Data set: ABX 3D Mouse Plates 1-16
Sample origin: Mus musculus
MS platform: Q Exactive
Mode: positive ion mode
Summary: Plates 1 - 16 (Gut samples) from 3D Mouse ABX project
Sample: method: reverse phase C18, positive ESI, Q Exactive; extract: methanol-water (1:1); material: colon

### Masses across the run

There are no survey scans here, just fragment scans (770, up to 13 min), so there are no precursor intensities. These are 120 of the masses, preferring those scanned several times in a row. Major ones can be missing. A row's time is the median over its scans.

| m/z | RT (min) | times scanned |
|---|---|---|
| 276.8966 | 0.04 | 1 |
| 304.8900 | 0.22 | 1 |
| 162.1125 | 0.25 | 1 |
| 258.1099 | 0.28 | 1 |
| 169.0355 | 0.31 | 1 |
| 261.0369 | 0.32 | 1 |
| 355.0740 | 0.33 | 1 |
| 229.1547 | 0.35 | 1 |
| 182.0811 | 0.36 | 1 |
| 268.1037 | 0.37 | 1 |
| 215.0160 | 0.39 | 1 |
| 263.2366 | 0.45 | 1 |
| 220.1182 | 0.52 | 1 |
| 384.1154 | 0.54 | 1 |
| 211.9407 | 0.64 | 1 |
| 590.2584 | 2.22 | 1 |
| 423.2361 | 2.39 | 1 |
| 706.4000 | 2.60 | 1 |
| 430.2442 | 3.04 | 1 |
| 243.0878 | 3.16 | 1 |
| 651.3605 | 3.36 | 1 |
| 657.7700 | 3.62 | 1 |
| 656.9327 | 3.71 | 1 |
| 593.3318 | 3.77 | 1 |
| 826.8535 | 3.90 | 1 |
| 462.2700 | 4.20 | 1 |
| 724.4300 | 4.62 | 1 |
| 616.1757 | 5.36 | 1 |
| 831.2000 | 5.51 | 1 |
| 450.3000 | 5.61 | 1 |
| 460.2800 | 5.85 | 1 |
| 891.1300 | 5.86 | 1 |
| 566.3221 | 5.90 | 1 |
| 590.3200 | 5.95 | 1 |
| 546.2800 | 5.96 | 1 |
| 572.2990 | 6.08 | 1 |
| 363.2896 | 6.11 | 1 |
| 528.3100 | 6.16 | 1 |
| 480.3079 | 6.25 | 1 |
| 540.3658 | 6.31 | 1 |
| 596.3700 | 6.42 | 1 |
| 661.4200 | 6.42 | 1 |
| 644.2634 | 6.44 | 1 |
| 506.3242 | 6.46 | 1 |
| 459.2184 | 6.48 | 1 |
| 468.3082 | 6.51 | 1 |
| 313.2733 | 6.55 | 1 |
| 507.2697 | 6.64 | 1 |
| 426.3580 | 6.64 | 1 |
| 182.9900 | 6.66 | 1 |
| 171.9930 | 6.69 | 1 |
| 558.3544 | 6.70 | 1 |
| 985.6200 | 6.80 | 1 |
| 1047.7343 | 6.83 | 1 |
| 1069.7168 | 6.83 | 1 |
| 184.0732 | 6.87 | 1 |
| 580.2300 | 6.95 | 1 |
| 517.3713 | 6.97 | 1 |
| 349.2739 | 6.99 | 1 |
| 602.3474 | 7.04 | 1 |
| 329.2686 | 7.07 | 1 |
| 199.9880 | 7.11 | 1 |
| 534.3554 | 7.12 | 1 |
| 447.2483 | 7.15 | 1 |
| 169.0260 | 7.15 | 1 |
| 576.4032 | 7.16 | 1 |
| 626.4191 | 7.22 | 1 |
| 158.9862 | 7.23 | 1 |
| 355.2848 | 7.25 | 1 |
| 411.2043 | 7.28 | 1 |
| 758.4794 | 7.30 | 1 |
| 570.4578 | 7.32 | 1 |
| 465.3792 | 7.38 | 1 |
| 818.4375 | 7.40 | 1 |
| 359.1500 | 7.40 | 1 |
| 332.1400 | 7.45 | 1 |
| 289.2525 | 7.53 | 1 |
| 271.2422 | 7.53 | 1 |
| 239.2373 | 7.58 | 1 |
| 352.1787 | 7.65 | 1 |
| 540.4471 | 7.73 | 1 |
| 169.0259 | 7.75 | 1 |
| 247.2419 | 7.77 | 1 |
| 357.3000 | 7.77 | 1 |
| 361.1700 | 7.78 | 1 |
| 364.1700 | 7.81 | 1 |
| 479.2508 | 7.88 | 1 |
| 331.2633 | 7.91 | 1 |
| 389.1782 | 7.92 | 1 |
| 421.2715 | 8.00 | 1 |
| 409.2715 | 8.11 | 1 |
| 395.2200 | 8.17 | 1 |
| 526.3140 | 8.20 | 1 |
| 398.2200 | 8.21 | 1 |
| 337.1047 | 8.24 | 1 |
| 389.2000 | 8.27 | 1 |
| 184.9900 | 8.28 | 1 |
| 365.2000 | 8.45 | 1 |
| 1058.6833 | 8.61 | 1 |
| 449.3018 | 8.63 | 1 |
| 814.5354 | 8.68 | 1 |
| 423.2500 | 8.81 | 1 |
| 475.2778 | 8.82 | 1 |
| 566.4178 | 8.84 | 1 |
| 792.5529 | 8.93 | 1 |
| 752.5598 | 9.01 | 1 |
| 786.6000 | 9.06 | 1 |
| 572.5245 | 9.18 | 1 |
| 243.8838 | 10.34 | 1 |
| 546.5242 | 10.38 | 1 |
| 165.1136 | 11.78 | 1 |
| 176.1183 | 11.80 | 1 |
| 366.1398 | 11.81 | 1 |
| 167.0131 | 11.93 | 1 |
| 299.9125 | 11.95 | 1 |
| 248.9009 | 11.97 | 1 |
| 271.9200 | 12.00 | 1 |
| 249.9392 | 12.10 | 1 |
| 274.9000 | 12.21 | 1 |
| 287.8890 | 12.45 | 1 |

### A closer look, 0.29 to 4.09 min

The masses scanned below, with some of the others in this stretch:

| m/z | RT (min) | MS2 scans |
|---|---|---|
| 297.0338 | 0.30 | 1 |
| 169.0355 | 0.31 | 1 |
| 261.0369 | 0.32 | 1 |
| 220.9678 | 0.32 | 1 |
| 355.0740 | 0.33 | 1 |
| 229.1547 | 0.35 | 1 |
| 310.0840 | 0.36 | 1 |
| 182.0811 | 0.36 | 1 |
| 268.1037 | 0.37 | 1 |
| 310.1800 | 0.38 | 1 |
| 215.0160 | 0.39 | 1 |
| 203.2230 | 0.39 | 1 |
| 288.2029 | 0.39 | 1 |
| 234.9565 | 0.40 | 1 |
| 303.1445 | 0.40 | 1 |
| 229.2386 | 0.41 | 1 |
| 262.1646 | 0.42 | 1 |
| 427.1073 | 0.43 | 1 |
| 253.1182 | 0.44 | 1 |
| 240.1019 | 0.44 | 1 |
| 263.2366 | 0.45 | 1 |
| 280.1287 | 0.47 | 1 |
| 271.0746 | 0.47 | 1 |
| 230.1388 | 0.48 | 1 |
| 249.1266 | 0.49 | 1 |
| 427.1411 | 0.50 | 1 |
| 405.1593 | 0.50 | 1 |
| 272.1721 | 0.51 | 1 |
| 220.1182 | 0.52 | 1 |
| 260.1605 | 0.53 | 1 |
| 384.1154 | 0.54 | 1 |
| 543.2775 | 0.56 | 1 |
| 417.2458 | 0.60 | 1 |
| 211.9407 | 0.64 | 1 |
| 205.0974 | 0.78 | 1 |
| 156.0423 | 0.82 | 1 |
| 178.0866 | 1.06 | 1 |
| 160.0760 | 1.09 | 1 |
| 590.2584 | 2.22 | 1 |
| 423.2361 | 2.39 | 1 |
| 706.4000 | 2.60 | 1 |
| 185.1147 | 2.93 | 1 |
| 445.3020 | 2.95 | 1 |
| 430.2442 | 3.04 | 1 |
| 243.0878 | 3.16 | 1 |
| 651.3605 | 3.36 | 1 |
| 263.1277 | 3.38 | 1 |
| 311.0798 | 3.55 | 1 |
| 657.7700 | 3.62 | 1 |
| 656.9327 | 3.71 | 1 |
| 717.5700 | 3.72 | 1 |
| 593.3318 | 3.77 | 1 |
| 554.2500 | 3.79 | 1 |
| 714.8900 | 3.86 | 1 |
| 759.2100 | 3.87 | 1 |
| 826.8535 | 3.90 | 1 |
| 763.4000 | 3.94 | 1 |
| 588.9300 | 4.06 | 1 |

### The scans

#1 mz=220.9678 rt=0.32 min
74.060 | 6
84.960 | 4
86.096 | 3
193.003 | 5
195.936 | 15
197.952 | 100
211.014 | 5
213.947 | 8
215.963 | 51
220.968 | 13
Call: Reads as inorganic or metal-containing ion.

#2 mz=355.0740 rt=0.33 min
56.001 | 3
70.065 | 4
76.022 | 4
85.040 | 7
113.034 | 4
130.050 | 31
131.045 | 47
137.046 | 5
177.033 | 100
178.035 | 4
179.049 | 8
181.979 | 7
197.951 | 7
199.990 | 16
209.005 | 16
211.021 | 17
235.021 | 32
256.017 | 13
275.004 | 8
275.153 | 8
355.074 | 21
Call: Likely Cys-Gly disulfide, NC(CSSCC(N)C(=O)NCC(=O)O)C(=O)NCC(=O)O or a close isomer (C10H18N4O6S2, [M+H]+). Likely class: Carboxylic acids and derivatives.

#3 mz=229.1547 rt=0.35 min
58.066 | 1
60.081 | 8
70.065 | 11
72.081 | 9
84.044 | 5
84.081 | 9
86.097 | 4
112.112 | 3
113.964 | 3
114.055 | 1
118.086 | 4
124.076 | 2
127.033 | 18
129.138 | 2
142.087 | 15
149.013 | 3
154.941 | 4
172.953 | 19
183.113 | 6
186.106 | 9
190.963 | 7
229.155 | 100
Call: Precursor loses C2H6O to 183.113. The ion is C11H21N2O3+. This scan alone may not settle the call.

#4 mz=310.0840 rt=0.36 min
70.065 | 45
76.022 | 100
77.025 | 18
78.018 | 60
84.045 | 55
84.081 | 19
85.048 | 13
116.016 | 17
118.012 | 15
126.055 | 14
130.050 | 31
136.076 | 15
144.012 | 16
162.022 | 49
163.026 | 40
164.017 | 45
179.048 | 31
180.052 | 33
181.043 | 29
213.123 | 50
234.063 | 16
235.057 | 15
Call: Precursor loses C5H7NO3 to 181.043. By mass alone: 136.076 C8H10NO+, 130.050 C5H8NO3+, 84.081 C5H10N+, 84.045 C4H6NO+, 70.065 C4H8N+. No confident formula. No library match.

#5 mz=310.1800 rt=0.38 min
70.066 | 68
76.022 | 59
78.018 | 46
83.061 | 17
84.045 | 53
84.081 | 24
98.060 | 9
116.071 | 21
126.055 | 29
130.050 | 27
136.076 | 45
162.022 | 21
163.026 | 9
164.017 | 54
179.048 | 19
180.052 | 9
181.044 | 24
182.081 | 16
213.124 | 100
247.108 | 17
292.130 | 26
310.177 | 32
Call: Tentative composition C20H24NO2+. The call may need more than this one scan. Much of the strong signal is not assigned to this ion.

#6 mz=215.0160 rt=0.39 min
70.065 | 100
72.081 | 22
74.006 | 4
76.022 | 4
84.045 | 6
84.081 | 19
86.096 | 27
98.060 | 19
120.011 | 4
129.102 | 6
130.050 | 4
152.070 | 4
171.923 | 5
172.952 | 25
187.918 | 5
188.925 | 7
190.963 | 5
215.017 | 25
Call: Candidate ion formulas, none certain: C4H11N2O4S2+, score 0.10. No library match.

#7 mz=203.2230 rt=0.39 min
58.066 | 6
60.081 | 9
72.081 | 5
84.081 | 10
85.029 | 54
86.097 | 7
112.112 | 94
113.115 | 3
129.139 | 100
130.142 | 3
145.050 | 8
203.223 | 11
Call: Best structure, with high confidence: Spermine, NCCCNCCCCNCCCN (C10H26N4, [M+H]+). Much of the strong signal is not assigned to this ion.

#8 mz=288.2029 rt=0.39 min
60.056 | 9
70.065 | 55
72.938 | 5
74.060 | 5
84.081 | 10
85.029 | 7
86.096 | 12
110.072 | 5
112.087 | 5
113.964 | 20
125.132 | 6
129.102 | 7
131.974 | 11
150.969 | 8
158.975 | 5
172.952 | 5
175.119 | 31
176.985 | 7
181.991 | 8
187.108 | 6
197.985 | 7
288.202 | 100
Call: Tentative composition C12H26N5O3+.

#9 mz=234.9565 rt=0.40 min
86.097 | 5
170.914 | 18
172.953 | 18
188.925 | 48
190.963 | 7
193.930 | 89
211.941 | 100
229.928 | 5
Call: Reads as inorganic or metal-containing ion.

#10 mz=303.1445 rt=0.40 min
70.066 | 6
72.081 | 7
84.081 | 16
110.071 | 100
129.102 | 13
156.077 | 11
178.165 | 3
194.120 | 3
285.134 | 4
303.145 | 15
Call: C15H19N4O3+; most likely C15H18N4O3 as [M+H]+. No structure assigned. Likely class: Carboxylic acids and derivatives.
Chance of each structure for C15H18N4O3 [M+H]+:
  Histidinyl-Phenylalanine, NC(Cc1cnc[nH]1)C(=O)NC(Cc1ccccc1)C(=O)O, p=16%
  Phe-his, NC(Cc1ccccc1)C(=O)NC(Cc1cnc[nH]1)C(=O)O, p=6%
  something else, p=78%

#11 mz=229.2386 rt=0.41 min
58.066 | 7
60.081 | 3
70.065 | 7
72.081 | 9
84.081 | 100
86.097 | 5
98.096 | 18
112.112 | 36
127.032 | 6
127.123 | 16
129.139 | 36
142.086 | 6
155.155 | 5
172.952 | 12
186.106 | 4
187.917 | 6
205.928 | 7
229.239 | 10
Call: C12H29N4+; most likely C12H28N4 as [M+H]+. No structure assigned.
Chance of each structure for C12H28N4 [M+H]+:
  CC=NCCCNCCCCNCCCN, p=10%
  1,4,8,13-tetrazacyclohexadecane, C1CCNCCCNCCNCCCNC1, p=7%
  something else, p=83%

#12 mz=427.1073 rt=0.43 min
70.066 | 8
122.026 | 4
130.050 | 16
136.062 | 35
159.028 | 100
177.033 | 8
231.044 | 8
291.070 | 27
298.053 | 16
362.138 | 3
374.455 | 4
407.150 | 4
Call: By mass alone: 136.062 C5H6N5+, 130.050 C5H8NO3+, 70.066 C4H8N+. No confident formula. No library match.

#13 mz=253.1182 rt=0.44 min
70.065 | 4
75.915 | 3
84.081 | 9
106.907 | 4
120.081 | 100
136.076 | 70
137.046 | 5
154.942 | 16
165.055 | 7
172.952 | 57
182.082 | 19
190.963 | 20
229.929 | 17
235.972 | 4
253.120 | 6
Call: Likely Ser-phe, NC(CO)C(=O)NC(Cc1ccccc1)C(=O)O or a close isomer (C12H16N2O4, [M+H]+). Likely class: Carboxylic acids and derivatives. This scan alone may not settle the call.

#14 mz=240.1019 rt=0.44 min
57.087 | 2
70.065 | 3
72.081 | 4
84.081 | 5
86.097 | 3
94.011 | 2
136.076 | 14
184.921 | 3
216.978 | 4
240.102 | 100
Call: Tentative composition C15H14NO2+. This scan alone may not settle the call.

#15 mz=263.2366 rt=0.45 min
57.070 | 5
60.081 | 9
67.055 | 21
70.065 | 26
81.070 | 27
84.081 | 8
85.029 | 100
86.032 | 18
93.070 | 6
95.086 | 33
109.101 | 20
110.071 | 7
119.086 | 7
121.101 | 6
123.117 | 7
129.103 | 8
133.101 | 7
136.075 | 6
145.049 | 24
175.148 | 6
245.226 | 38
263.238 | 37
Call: Precursor loses H2O to 245.226. By mass alone: 109.101 C8H13+, 95.086 C7H11+, 81.070 C6H9+, 67.055 C5H7+, 60.081 C3H10N+. No confident formula. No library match.

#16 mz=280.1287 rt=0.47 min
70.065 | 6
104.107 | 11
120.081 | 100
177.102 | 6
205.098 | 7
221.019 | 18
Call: Likely Phe-Gly-Gly, NC(Cc1ccccc1)C(=O)NCC(=O)NCC(=O)O or a close isomer (C13H17N3O4, [M+H]+).

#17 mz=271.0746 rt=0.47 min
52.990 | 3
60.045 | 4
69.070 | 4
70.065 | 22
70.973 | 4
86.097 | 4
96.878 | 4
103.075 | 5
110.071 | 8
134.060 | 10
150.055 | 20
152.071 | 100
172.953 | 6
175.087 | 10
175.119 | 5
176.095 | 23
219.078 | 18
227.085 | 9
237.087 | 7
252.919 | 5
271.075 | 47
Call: Tentative composition C11H15N2O4S+.
Chance of each structure for C11H14N2O4S [M+H]+:
  Cc1ncc(CO)c(C2NC(C(=O)O)CS2)c1O, p=33%
  something else, p=67%

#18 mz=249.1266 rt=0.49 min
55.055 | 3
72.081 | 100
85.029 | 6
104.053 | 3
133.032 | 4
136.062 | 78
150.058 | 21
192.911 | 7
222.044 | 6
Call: [M+H]+ of C10H20N2O3S; a weak lead is CSCCC(NC(=O)C(N)C(C)C)C(=O)O or something close to it. Likely class: Carboxylic acids and derivatives.

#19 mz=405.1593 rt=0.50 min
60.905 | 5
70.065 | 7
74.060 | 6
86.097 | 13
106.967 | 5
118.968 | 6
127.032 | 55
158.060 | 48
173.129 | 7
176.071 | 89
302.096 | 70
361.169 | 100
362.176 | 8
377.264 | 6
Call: Precursor loses CO2 to 361.169. By mass alone: 173.129 C8H17N2O2+, 86.097 C5H12N+, 74.060 C3H8NO+, 70.065 C4H8N+. Candidate ion formulas, none certain: C19H25N4O4S+, score 0.67. Top candidate: [M+H]+ of C19H24N4O4S. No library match.

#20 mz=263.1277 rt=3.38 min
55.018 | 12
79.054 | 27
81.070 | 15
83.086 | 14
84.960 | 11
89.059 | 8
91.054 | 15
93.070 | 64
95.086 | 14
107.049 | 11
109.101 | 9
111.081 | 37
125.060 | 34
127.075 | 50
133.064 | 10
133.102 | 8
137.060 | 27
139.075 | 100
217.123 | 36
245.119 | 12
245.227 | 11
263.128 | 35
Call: The ion is C15H19O4+.

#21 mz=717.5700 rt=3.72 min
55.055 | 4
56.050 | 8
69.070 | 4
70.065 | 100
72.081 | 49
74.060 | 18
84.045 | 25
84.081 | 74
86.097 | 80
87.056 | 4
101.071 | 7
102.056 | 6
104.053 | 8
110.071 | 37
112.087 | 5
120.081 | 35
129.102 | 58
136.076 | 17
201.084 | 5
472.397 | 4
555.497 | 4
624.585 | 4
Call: By mass alone: 129.102 C6H13N2O+, 86.097 C5H12N+, 84.081 C5H10N+, 72.081 C4H10N+, 70.065 C4H8N+. No confident formula. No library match.

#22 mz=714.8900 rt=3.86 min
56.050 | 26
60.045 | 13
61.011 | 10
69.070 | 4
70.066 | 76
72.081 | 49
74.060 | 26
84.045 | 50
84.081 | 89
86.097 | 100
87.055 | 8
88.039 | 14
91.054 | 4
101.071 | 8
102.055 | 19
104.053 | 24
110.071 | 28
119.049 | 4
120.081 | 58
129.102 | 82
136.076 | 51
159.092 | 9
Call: By mass alone: 129.102 C6H13N2O+, 120.081 C8H10N+, 86.097 C5H12N+, 84.081 C5H10N+, 70.066 C4H8N+. No confident formula. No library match.

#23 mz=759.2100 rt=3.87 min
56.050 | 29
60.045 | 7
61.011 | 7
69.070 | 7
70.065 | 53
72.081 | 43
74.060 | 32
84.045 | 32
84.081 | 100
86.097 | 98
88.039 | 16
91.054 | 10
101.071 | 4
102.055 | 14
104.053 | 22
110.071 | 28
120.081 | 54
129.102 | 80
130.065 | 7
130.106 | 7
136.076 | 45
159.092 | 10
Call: Precursor ion composition C23H43N4O22S+; no structure assigned.

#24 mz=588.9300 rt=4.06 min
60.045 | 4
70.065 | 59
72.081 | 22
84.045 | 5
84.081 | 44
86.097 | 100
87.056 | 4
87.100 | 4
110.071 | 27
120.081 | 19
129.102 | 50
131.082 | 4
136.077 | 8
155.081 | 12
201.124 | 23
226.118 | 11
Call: By mass alone: 129.102 C6H13N2O+, 110.071 C5H8N3+, 86.097 C5H12N+, 84.081 C5H10N+, 70.065 C4H8N+. No confident formula. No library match.

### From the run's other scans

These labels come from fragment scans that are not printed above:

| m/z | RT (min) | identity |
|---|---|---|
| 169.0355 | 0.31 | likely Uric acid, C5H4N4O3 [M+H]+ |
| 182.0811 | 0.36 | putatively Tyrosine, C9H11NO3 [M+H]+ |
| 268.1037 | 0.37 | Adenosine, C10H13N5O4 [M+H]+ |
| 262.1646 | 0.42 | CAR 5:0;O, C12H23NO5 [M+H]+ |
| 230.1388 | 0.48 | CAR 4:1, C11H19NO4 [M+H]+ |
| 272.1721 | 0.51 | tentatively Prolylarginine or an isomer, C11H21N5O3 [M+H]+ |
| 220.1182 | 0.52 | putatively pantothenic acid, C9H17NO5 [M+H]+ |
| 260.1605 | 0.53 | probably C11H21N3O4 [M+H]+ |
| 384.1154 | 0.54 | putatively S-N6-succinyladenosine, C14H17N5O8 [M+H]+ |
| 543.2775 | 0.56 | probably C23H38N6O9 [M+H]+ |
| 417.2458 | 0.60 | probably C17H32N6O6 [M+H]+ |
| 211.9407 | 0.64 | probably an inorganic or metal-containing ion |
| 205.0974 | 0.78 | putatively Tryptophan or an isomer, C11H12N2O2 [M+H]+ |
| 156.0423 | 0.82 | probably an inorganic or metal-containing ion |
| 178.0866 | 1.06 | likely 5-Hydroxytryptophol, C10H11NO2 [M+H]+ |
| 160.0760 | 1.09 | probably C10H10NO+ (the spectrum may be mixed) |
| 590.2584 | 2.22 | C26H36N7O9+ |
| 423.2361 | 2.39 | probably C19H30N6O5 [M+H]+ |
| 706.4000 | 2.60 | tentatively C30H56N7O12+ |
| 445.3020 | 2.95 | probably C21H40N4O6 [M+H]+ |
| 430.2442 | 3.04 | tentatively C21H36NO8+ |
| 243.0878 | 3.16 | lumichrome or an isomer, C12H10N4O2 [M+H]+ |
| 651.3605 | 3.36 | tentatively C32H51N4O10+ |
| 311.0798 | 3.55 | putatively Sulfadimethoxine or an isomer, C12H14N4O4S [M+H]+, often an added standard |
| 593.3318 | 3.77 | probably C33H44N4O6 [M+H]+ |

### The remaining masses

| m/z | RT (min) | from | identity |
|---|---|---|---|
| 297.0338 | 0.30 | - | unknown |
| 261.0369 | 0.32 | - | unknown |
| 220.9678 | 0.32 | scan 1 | probably an inorganic or metal-containing ion |
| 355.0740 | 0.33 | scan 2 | likely Cys-Gly disulfide or an isomer, C10H18N4O6S2 [M+H]+ |
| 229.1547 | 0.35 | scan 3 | probably C11H21N2O3+ |
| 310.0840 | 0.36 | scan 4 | unknown |
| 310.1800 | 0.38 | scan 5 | tentatively C20H24NO2+ (the spectrum may be mixed) |
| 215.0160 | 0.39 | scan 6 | unknown |
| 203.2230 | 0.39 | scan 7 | likely Spermine, C10H26N4 [M+H]+ (the spectrum may be mixed) |
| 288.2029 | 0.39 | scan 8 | tentatively C12H26N5O3+ |
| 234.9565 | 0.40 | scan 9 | probably an inorganic or metal-containing ion |
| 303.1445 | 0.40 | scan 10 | probably C15H18N4O3 [M+H]+ |
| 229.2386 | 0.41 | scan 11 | probably C12H28N4 [M+H]+ |
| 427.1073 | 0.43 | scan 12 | unknown |
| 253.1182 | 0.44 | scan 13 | likely Ser-phe or an isomer, C12H16N2O4 [M+H]+ |
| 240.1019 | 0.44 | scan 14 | tentatively C15H14NO2+ |
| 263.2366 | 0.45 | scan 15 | unknown |
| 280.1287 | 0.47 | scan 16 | likely Phe-Gly-Gly or an isomer, C13H17N3O4 [M+H]+ |
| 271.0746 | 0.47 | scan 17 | tentatively C11H15N2O4S+ |
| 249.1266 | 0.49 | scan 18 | tentatively CSCCC(NC(=O)C(N)C(C)C)C(=O)O or an isomer, C10H20N2O3S [M+H]+ |
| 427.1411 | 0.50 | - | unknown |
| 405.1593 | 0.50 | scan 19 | unknown |
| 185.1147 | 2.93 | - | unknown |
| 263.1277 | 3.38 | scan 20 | C15H19O4+ |
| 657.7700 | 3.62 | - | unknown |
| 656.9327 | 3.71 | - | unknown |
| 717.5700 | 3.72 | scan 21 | unknown |
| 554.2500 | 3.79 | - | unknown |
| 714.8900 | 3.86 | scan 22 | unknown |
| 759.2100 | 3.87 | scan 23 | C23H43N4O22S+ |
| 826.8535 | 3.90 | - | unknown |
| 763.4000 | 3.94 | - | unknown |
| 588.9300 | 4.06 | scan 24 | unknown |